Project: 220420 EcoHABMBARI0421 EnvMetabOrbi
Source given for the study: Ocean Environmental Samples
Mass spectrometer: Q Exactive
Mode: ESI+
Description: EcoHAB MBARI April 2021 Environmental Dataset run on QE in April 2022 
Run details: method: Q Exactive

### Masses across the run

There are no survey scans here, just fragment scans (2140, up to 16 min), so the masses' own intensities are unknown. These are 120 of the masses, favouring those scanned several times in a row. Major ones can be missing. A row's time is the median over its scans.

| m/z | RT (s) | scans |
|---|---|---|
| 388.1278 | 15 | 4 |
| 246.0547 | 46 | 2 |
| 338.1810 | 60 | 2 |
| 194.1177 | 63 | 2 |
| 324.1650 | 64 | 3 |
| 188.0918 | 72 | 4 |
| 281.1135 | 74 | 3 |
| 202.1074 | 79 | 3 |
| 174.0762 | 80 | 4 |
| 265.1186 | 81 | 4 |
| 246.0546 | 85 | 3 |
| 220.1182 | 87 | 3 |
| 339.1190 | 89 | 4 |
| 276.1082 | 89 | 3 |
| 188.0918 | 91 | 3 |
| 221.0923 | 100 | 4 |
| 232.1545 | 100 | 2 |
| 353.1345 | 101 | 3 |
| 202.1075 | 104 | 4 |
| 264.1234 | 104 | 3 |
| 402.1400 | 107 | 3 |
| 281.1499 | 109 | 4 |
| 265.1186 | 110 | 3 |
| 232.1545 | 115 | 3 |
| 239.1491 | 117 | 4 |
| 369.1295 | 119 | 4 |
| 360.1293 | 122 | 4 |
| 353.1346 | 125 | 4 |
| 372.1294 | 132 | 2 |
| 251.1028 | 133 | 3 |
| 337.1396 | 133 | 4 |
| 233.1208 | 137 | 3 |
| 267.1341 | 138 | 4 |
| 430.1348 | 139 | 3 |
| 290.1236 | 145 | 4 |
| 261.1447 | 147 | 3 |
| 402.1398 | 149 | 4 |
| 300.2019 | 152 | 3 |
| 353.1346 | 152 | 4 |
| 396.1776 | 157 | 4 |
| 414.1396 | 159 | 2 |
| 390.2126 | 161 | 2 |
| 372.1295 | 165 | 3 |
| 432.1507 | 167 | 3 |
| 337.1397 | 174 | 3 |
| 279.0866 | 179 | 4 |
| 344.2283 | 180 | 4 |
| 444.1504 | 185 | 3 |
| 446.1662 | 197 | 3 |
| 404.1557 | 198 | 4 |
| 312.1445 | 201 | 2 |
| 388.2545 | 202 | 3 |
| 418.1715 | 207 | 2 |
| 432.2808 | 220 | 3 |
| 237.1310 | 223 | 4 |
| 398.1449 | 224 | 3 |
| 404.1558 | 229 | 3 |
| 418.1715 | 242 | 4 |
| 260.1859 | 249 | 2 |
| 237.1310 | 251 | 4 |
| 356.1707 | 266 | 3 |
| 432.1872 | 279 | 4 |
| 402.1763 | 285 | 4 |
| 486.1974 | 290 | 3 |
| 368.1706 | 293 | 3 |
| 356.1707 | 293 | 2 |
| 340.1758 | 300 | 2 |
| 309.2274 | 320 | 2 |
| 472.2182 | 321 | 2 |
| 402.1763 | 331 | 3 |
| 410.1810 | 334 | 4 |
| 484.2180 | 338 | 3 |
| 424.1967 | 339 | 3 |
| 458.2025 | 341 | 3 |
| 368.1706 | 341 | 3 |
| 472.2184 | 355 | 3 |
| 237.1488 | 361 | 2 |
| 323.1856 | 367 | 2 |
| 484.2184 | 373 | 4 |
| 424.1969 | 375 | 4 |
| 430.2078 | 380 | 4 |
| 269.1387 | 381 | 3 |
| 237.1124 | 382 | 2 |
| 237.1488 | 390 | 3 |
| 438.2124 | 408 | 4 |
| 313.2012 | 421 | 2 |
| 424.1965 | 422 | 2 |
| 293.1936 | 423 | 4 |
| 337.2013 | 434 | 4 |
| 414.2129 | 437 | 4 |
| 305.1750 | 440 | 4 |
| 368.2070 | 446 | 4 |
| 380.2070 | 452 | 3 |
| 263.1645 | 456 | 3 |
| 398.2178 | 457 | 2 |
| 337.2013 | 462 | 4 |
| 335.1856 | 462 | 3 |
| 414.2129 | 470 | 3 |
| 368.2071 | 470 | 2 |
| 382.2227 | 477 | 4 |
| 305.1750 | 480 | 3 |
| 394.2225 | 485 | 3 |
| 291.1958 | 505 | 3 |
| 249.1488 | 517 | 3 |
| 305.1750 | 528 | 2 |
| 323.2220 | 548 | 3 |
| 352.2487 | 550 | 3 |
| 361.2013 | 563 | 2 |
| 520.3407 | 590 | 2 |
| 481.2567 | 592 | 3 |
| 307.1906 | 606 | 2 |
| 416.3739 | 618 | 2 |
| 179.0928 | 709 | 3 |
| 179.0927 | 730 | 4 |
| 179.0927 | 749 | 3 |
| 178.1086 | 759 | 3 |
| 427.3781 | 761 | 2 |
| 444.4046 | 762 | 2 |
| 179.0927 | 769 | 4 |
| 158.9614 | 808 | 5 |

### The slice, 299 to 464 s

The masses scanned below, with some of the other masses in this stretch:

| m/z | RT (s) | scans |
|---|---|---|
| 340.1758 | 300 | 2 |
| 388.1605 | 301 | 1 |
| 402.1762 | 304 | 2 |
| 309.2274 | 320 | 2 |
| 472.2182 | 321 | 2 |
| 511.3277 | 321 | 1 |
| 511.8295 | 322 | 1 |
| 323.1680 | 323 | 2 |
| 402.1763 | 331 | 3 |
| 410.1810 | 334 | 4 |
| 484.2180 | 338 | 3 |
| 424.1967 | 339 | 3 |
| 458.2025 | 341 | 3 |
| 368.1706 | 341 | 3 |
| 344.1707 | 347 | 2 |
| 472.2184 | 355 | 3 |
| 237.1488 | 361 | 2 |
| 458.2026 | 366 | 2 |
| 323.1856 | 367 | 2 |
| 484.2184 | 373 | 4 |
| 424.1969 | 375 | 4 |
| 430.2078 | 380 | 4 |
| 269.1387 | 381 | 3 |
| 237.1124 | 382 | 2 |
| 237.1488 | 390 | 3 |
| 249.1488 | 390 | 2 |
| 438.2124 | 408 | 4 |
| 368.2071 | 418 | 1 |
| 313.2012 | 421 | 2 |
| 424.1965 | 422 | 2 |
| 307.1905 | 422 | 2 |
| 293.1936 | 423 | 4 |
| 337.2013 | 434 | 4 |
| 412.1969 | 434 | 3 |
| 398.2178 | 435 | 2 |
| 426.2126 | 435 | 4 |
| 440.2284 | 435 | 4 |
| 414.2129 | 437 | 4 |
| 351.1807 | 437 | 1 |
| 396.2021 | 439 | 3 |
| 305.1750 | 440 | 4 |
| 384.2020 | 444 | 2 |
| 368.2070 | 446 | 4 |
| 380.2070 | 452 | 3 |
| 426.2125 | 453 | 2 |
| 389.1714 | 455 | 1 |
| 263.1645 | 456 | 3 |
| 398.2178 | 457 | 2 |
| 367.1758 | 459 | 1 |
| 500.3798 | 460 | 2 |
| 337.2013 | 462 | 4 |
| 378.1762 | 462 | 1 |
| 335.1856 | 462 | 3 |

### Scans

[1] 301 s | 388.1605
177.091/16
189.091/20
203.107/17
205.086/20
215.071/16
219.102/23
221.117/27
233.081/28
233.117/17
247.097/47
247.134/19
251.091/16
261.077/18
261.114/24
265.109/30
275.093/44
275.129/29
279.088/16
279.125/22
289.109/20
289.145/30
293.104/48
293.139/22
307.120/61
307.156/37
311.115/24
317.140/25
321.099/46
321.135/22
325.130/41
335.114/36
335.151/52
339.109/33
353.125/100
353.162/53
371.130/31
Ion C17H26NO9+, likely [M+NH4]+ of C17H22O9; structure open.

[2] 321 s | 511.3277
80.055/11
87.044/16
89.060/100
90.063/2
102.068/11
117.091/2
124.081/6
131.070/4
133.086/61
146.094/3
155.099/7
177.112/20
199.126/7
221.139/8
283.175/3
Tentative formulas, best first: C28H47O8+ 0.20. Small ions: 133.086 C6H13O3+, 89.060 C4H9O2+, 87.044 C4H7O2+. Possible markers: 133.086 (polyethylene glycol unit), 89.060 (polyethylene glycol unit).

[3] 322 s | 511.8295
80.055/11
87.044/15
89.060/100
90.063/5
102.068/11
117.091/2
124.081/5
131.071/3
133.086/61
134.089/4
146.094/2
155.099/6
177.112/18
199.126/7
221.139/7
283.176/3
Small ions: 133.086 C6H13O3+, 89.060 C4H9O2+, 87.044 C4H7O2+. Possible markers: 133.086 (polyethylene glycol unit), 89.060 (polyethylene glycol unit).

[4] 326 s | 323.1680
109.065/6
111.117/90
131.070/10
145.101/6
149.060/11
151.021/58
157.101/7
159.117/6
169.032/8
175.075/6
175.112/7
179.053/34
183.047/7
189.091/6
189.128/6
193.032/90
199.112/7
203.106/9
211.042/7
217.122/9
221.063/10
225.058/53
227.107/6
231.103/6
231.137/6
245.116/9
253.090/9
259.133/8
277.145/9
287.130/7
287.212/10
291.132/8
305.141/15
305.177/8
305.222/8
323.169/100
Tentative formulas, best first: C18H27O3S+ 0.80. If C18H27O3S+: assigned ions: 259.133 C16H19O3+, 253.090 C13H17O3S+, 227.107 C15H15O2+, 225.058 C11H13O3S+, 221.063 C12H13O2S+, 217.122 C14H17O2+, 211.042 C10H11O3S+, 203.106 C13H15O2+, 199.112 C14H15O+, 193.032 C10H9O2S+, 189.128 C13H17O+, 189.091 C12H13O2+, 183.047 C9H11O2S+, 179.053 C10H11OS+, 175.112 C12H15O+, 175.075 C11H11O2+, 169.032 C8H9O2S+, 159.117 C12H15+, 157.101 C12H13+, 151.021 C8H7OS+, 149.060 C9H9O2+, 145.101 C11H13+, 131.070 C6H11O3+, 111.117 C8H15+, 109.065 C7H9O+.

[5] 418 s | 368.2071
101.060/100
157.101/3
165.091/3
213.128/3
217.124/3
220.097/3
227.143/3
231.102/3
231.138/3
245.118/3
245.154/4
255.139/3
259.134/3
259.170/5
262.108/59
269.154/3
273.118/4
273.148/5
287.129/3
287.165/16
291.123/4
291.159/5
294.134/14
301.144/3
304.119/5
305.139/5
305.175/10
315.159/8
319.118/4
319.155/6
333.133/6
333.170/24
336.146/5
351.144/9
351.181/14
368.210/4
Ion C19H30NO6+, likely [M+NH4]+ of C19H26O6; structure open. Confidence 0.89.
Peak assignments:
101.060: C5H9O2+
245.154: C16H21O2+
259.170: C17H23O2+
273.148: C17H21O3+
287.165: C18H23O3+
291.123: C16H19O5+
291.159: C17H23O4+
294.134: C15H20NO5+
305.139: C17H21O5+
305.175: C18H25O4+
315.159: C19H23O4+
319.155: C18H23O5+
333.170: C19H25O5+
351.181: C19H27O6+
368.210: precursor

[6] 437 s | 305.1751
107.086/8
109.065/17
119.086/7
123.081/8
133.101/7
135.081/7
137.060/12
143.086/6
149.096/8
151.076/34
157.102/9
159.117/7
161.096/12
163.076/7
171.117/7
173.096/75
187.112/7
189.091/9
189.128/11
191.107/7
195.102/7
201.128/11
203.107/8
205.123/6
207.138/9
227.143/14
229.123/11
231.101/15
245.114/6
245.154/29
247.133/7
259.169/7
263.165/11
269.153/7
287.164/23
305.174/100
Composition C18H25O4+; not identified further. Confidence 1.00.
Peak assignments:
107.086: C8H11+
109.065: C7H9O+
119.086: C9H11+
123.081: C8H11O+
133.101: C10H13+
135.081: C9H11O+
137.060: C8H9O2+
143.086: C11H11+
149.096: C10H13O+
151.076: C9H11O2+
157.102: C12H13+
159.117: C12H15+
161.096: C11H13O+
163.076: C10H11O2+
171.117: C13H15+
173.096: C12H13O+
187.112: C13H15O+
189.091: C12H13O2+
189.128: C13H17O+
191.107: C12H15O2+
195.102: C11H15O3+
201.128: C14H17O+
203.107: C13H15O2+
205.123: C13H17O2+
207.138: C13H19O2+
227.143: C16H19O+
229.123: C15H17O2+
231.101: C14H15O3+
245.154: C16H21O2+
247.133: C15H19O3+
259.169: C17H23O2+
263.165: C16H23O3+
269.153: C18H21O2+
287.164: C18H23O3+
305.174: precursor

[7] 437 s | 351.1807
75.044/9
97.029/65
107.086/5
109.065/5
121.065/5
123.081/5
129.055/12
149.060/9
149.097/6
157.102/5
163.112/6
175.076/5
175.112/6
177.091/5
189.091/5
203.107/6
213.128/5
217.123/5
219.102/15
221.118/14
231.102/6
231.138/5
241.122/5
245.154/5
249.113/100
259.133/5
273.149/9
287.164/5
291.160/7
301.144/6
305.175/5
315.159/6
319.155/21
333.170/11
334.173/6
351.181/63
Composition C19H27O6+; not identified further. Confidence 1.00.
Peak assignments:
75.044: C3H7O2+
97.029: C5H5O2+
107.086: C8H11+
109.065: C7H9O+
121.065: C8H9O+
123.081: C8H11O+
129.055: C6H9O3+
149.060: C9H9O2+
149.097: C10H13O+
157.102: C12H13+
163.112: C11H15O+
175.076: C11H11O2+
175.112: C12H15O+
177.091: C11H13O2+
189.091: C12H13O2+
203.107: C13H15O2+
213.128: C15H17O+
217.123: C14H17O2+
219.102: C13H15O3+
221.118: C13H17O3+
231.102: C14H15O3+
231.138: C15H19O2+
241.122: C16H17O2+
245.154: C16H21O2+
249.113: C14H17O4+
259.133: C16H19O3+
273.149: C17H21O3+
287.164: C18H23O3+
291.160: C17H23O4+
301.144: C18H21O4+
305.175: C18H25O4+
315.159: C19H23O4+
319.155: C18H23O5+
333.170: C19H25O5+
351.181: precursor

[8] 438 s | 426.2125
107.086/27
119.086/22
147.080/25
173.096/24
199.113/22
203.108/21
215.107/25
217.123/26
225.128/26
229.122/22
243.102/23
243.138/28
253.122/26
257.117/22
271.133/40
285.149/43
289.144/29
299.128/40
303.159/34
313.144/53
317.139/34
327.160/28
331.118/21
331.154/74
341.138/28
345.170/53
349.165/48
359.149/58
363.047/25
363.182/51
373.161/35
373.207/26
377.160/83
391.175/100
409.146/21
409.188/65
Ion C21H32NO8+, likely [M+NH4]+ of C21H28O8; structure open. Confidence 0.94.
Peak assignments:
107.086: C8H11+
119.086: C9H11+
147.080: C10H11O+
173.096: C12H13O+
199.113: C14H15O+
203.108: C13H15O2+
215.107: C14H15O2+
217.123: C14H17O2+
225.128: C16H17O+
229.122: C15H17O2+
243.138: C16H19O2+
285.149: C18H21O3+
289.144: C17H21O4+
299.128: C18H19O4+
303.159: C18H23O4+
313.144: C19H21O4+
317.139: C18H21O5+
327.160: C20H23O4+
331.118: C18H19O6+
331.154: C19H23O5+
341.138: C20H21O5+
345.170: C20H25O5+
349.165: C19H25O6+
359.149: C20H23O6+
363.182: C20H27O6+
377.160: C20H25O7+
391.175: C21H27O7+

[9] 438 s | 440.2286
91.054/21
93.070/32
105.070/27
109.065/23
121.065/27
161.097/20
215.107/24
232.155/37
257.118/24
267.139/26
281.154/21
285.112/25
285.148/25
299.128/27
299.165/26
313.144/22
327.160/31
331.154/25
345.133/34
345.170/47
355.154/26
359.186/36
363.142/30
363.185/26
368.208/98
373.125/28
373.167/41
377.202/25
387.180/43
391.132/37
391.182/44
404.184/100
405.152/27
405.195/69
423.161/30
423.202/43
Composition C22H34NO8+; not identified further. Confidence 1.00.
Peak assignments:
91.054: C7H7+
93.070: C7H9+
105.070: C8H9+
109.065: C7H9O+
121.065: C8H9O+
161.097: C11H13O+
215.107: C14H15O2+
232.155: C11H22NO4+
281.154: C19H21O2+
299.165: C19H23O3+
313.144: C19H21O4+
327.160: C20H23O4+
331.154: C19H23O5+
345.133: C19H21O6+
345.170: C20H25O5+
355.154: C21H23O5+
359.186: C21H27O5+
368.208: C19H30NO6+
387.180: C22H27O6+
404.184: C22H28O7+•
423.202: C22H31O8+

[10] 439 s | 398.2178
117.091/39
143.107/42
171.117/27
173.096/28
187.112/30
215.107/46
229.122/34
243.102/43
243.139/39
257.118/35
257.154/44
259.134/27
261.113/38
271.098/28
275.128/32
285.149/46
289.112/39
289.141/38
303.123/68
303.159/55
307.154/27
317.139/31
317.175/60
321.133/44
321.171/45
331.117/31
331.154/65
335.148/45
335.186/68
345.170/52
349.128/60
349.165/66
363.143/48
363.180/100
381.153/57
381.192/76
Ion C20H32NO7+, likely [M+NH4]+ of C20H28O7; structure open. Confidence 0.93.
Peak assignments:
117.091: C6H13O2+
143.107: C8H15O2+
171.117: C13H15+
173.096: C12H13O+
187.112: C13H15O+
215.107: C14H15O2+
257.154: C17H21O2+
285.149: C18H21O3+
303.123: C17H19O5+
303.159: C18H23O4+
307.154: C17H23O5+
317.139: C18H21O5+
317.175: C19H25O4+
321.133: C17H21O6+
321.171: C18H25O5+
331.154: C19H23O5+
335.148: C18H23O6+
335.186: C19H27O5+
345.170: C20H25O5+
349.165: C19H25O6+
363.180: C20H27O6+
381.192: C20H29O7+

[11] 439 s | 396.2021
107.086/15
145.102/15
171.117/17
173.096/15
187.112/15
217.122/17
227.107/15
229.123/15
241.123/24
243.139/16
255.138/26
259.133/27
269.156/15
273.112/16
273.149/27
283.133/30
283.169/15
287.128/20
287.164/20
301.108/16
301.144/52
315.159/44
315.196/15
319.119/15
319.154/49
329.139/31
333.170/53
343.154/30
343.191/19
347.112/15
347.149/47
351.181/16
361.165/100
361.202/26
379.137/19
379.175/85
Ion C20H30NO7+, likely [M+NH4]+ of C20H26O7; structure open. Confidence 0.96.
Peak assignments:
107.086: C8H11+
145.102: C11H13+
171.117: C13H15+
173.096: C12H13O+
187.112: C13H15O+
217.122: C14H17O2+
229.123: C15H17O2+
243.139: C16H19O2+
255.138: C17H19O2+
259.133: C16H19O3+
273.149: C17H21O3+
283.133: C18H19O3+
283.169: C19H23O2+
287.128: C17H19O4+
287.164: C18H23O3+
301.108: C17H17O5+
301.144: C18H21O4+
315.159: C19H23O4+
319.119: C17H19O6+
319.154: C18H23O5+
329.139: C19H21O5+
333.170: C19H25O5+
343.154: C20H23O5+
347.149: C19H23O6+
351.181: C19H27O6+
361.165: C20H25O6+
379.175: C20H27O7+

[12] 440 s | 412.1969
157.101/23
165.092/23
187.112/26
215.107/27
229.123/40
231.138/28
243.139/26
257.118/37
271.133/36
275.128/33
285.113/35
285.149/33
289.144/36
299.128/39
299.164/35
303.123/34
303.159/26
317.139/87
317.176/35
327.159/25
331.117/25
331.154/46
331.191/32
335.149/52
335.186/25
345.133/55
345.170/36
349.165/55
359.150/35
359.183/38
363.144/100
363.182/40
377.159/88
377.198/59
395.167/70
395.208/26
Ion C20H30NO8+, likely [M+NH4]+ of C20H26O8; structure open. Confidence 0.98.
Peak assignments:
157.101: C12H13+
165.092: C10H13O2+
187.112: C13H15O+
215.107: C14H15O2+
229.123: C15H17O2+
231.138: C15H19O2+
243.139: C16H19O2+
271.133: C17H19O3+
275.128: C16H19O4+
285.113: C17H17O4+
285.149: C18H21O3+
289.144: C17H21O4+
299.128: C18H19O4+
299.164: C19H23O3+
303.123: C17H19O5+
303.159: C18H23O4+
317.139: C18H21O5+
317.176: C19H25O4+
331.154: C19H23O5+
335.149: C18H23O6+
335.186: C19H27O5+
345.133: C19H21O6+
349.165: C19H25O6+
359.150: C20H23O6+
363.144: C19H23O7+
377.159: C20H25O7+

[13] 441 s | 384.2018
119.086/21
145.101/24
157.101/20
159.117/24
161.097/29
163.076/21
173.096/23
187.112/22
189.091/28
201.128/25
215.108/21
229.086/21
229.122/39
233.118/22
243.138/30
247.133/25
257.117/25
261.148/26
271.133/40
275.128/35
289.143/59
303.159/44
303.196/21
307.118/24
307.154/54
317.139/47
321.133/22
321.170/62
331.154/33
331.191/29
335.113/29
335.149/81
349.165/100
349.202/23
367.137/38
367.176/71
Ion C19H30NO7+, likely [M+NH4]+ of C19H26O7; structure open. Confidence 0.96.
Peak assignments:
119.086: C9H11+
145.101: C11H13+
157.101: C12H13+
159.117: C12H15+
161.097: C11H13O+
163.076: C10H11O2+
173.096: C12H13O+
187.112: C13H15O+
189.091: C12H13O2+
201.128: C14H17O+
233.118: C14H17O3+
243.138: C16H19O2+
247.133: C15H19O3+
257.117: C16H17O3+
261.148: C16H21O3+
271.133: C17H19O3+
275.128: C16H19O4+
289.143: C17H21O4+
303.159: C18H23O4+
307.118: C16H19O6+
307.154: C17H23O5+
317.139: C18H21O5+
321.133: C17H21O6+
321.170: C18H25O5+
331.154: C19H23O5+
335.149: C18H23O6+
349.165: C19H25O6+
367.176: C19H27O7+

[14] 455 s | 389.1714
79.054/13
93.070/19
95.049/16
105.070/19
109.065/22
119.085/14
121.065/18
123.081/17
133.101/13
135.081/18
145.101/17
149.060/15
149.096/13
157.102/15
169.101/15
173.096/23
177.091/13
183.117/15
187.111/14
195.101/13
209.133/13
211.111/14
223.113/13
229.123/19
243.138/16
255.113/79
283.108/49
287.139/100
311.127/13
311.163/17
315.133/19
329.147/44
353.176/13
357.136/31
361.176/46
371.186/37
Ion C20H25N2O6+, likely [M+H]+ of C20H24N2O6; structure open. Confidence 0.82.
Peak assignments:
79.054: C6H7+
93.070: C7H9+
95.049: C6H7O+
105.070: C8H9+
109.065: C7H9O+
119.085: C9H11+
121.065: C8H9O+
123.081: C8H11O+
133.101: C10H13+
135.081: C9H11O+
145.101: C11H13+
149.060: C9H9O2+
149.096: C10H13O+
157.102: C12H13+
169.101: C13H13+
173.096: C12H13O+
177.091: C11H13O2+
183.117: C14H15+
187.111: C13H15O+
195.101: C11H15O3+
209.133: C16H17+
223.113: C16H15O+
229.123: C15H17O2+
243.138: C16H19O2+
255.113: C15H15N2O2+
283.108: C16H15N2O3+
287.139: C16H19N2O3+
315.133: C17H19N2O4+
361.176: C19H25N2O5+

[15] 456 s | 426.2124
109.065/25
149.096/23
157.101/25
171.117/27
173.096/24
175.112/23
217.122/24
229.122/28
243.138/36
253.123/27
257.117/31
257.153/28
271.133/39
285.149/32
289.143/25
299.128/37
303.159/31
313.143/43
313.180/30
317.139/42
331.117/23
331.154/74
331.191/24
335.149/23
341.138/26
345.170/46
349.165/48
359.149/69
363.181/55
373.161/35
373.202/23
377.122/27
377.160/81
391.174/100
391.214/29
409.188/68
Ion C21H32NO8+, likely [M+NH4]+ of C21H28O8; structure open. Confidence 0.94.
Peak assignments:
109.065: C7H9O+
149.096: C10H13O+
157.101: C12H13+
171.117: C13H15+
173.096: C12H13O+
175.112: C12H15O+
217.122: C14H17O2+
229.122: C15H17O2+
243.138: C16H19O2+
257.153: C17H21O2+
285.149: C18H21O3+
289.143: C17H21O4+
299.128: C18H19O4+
303.159: C18H23O4+
313.143: C19H21O4+
313.180: C20H25O3+
317.139: C18H21O5+
331.154: C19H23O5+
331.191: C20H27O4+
335.149: C18H23O6+
341.138: C20H21O5+
345.170: C20H25O5+
349.165: C19H25O6+
359.149: C20H23O6+
363.181: C20H27O6+
377.160: C20H25O7+
409.188: C21H29O8+

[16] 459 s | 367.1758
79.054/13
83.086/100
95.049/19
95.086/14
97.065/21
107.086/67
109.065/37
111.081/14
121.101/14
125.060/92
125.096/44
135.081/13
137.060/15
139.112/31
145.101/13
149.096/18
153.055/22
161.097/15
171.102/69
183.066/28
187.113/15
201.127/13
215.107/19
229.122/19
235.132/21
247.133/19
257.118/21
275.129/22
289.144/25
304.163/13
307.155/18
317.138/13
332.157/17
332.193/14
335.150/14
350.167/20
Ion C19H27O7+, likely [M+H]+ of C19H26O7; structure open. Confidence 0.77.
Peak assignments:
79.054: C6H7+
83.086: C6H11+
95.049: C6H7O+
95.086: C7H11+
97.065: C6H9O+
107.086: C8H11+
109.065: C7H9O+
111.081: C7H11O+
121.101: C9H13+
125.060: C7H9O2+
125.096: C8H13O+
135.081: C9H11O+
137.060: C8H9O2+
139.112: C9H15O+
145.101: C11H13+
149.096: C10H13O+
153.055: C8H9O3+
161.097: C11H13O+
171.102: C9H15O3+
183.066: C9H11O4+
187.113: C13H15O+
201.127: C14H17O+
215.107: C14H15O2+
229.122: C15H17O2+
247.133: C15H19O3+
257.118: C16H17O3+
275.129: C16H19O4+
289.144: C17H21O4+
307.155: C17H23O5+
317.138: C18H21O5+
335.150: C18H23O6+

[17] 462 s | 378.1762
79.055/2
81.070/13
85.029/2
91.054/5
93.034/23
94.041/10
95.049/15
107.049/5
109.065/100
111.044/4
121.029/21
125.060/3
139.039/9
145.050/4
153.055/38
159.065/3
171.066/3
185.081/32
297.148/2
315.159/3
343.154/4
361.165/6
Ion C16H28NO9+, likely [M+NH4]+ of C16H24O9; structure open. Confidence 0.87.
Peak assignments:
81.070: C6H9+
91.054: C7H7+
93.034: C6H5O+
94.041: C6H6O+•
95.049: C6H7O+
107.049: C7H7O+
109.065: C7H9O+
121.029: C7H5O2+
139.039: C7H7O3+
153.055: C8H9O3+
185.081: C9H13O4+

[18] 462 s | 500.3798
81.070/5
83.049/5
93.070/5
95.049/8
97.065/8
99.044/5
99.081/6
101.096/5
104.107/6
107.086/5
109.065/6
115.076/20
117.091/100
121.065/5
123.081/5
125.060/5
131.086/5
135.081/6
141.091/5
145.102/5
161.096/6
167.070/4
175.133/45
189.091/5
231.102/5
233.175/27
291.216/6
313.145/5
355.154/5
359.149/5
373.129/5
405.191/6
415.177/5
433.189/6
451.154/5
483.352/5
[M+NH4]+ of C24H50O9; probably PPG (8), CC(O)COC(C)COC(C)COC(C)COC(C)COC(C)COC(C)COC(C)CO or a near isomer. Confidence 0.80.
Candidates for C24H50O9 [M+NH4]+, with the chance of each:
0.21 PPG (8), CC(O)COC(C)COC(C)COC(C)COC(C)COC(C)COC(C)COC(C)CO
0.79 something else
Peak assignments:
81.070: C6H9+
83.049: C5H7O+
93.070: C7H9+
95.049: C6H7O+
97.065: C6H9O+
99.044: C5H7O2+
99.081: C6H11O+
101.096: C6H13O+
107.086: C8H11+
109.065: C7H9O+
115.076: C6H11O2+
117.091: C6H13O2+
121.065: C8H9O+
123.081: C8H11O+
125.060: C7H9O2+
131.086: C10H11+
135.081: C9H11O+
141.091: C8H13O2+
145.102: C11H13+
161.096: C11H13O+
167.070: C9H11O3+
175.133: C9H19O3+
189.091: C12H13O2+
233.175: C12H25O4+

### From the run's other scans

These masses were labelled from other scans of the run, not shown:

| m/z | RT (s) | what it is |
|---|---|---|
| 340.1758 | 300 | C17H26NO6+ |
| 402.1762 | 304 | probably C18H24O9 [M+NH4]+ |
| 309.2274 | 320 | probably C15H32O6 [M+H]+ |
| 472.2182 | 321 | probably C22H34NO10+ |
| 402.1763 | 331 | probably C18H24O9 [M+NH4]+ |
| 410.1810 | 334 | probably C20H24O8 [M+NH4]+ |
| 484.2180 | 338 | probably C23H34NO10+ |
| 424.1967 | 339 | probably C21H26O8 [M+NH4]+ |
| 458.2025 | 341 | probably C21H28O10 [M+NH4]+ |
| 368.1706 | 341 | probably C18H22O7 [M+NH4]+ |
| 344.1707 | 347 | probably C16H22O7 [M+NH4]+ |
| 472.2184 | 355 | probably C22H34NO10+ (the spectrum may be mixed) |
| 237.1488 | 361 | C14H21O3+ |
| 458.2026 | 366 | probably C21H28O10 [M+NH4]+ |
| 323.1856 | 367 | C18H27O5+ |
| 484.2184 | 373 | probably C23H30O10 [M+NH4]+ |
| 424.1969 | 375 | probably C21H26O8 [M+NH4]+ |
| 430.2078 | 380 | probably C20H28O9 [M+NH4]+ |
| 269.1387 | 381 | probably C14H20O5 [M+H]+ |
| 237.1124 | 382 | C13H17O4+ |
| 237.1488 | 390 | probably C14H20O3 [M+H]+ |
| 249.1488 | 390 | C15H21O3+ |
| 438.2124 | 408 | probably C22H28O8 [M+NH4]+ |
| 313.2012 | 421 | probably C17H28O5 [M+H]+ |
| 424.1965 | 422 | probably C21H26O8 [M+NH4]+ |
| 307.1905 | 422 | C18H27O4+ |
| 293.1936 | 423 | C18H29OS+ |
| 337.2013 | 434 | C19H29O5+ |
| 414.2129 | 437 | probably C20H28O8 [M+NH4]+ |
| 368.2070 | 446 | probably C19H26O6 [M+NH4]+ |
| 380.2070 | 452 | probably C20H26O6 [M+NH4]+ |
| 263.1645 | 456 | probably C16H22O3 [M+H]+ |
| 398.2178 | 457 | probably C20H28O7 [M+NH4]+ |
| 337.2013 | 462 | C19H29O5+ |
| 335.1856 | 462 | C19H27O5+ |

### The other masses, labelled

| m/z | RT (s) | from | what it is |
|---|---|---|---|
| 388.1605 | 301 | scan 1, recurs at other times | probably C17H22O9 [M+NH4]+ (perhaps background, or a peak's tail) |
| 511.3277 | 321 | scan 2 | unknown |
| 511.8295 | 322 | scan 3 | unknown |
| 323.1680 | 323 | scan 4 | unknown |
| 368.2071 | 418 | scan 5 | probably C19H26O6 [M+NH4]+ |
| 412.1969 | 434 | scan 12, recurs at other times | probably C20H26O8 [M+NH4]+ (perhaps background, or a peak's tail) |
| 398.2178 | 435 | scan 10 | probably C20H28O7 [M+NH4]+ |
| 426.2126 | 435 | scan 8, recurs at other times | probably C21H28O8 [M+NH4]+ (perhaps background, or a peak's tail) |
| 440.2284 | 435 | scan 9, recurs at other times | C22H34NO8+ (perhaps background, or a peak's tail) |
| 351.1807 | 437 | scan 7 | C19H27O6+ |
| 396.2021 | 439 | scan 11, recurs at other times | probably C20H26O7 [M+NH4]+ (perhaps background, or a peak's tail) |
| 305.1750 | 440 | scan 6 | C18H25O4+ |
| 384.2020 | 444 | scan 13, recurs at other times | probably C19H26O7 [M+NH4]+ (perhaps background, or a peak's tail) |
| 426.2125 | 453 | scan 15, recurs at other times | probably C21H28O8 [M+NH4]+ (perhaps background, or a peak's tail) |
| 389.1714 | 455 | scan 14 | probably C20H24N2O6 [M+H]+ |
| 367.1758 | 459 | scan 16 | probably C19H26O7 [M+H]+ |
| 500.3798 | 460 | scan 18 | likely PPG (8) or an isomer, C24H50O9 [M+NH4]+, usually a lab contaminant |
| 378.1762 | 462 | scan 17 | probably C16H24O9 [M+NH4]+ |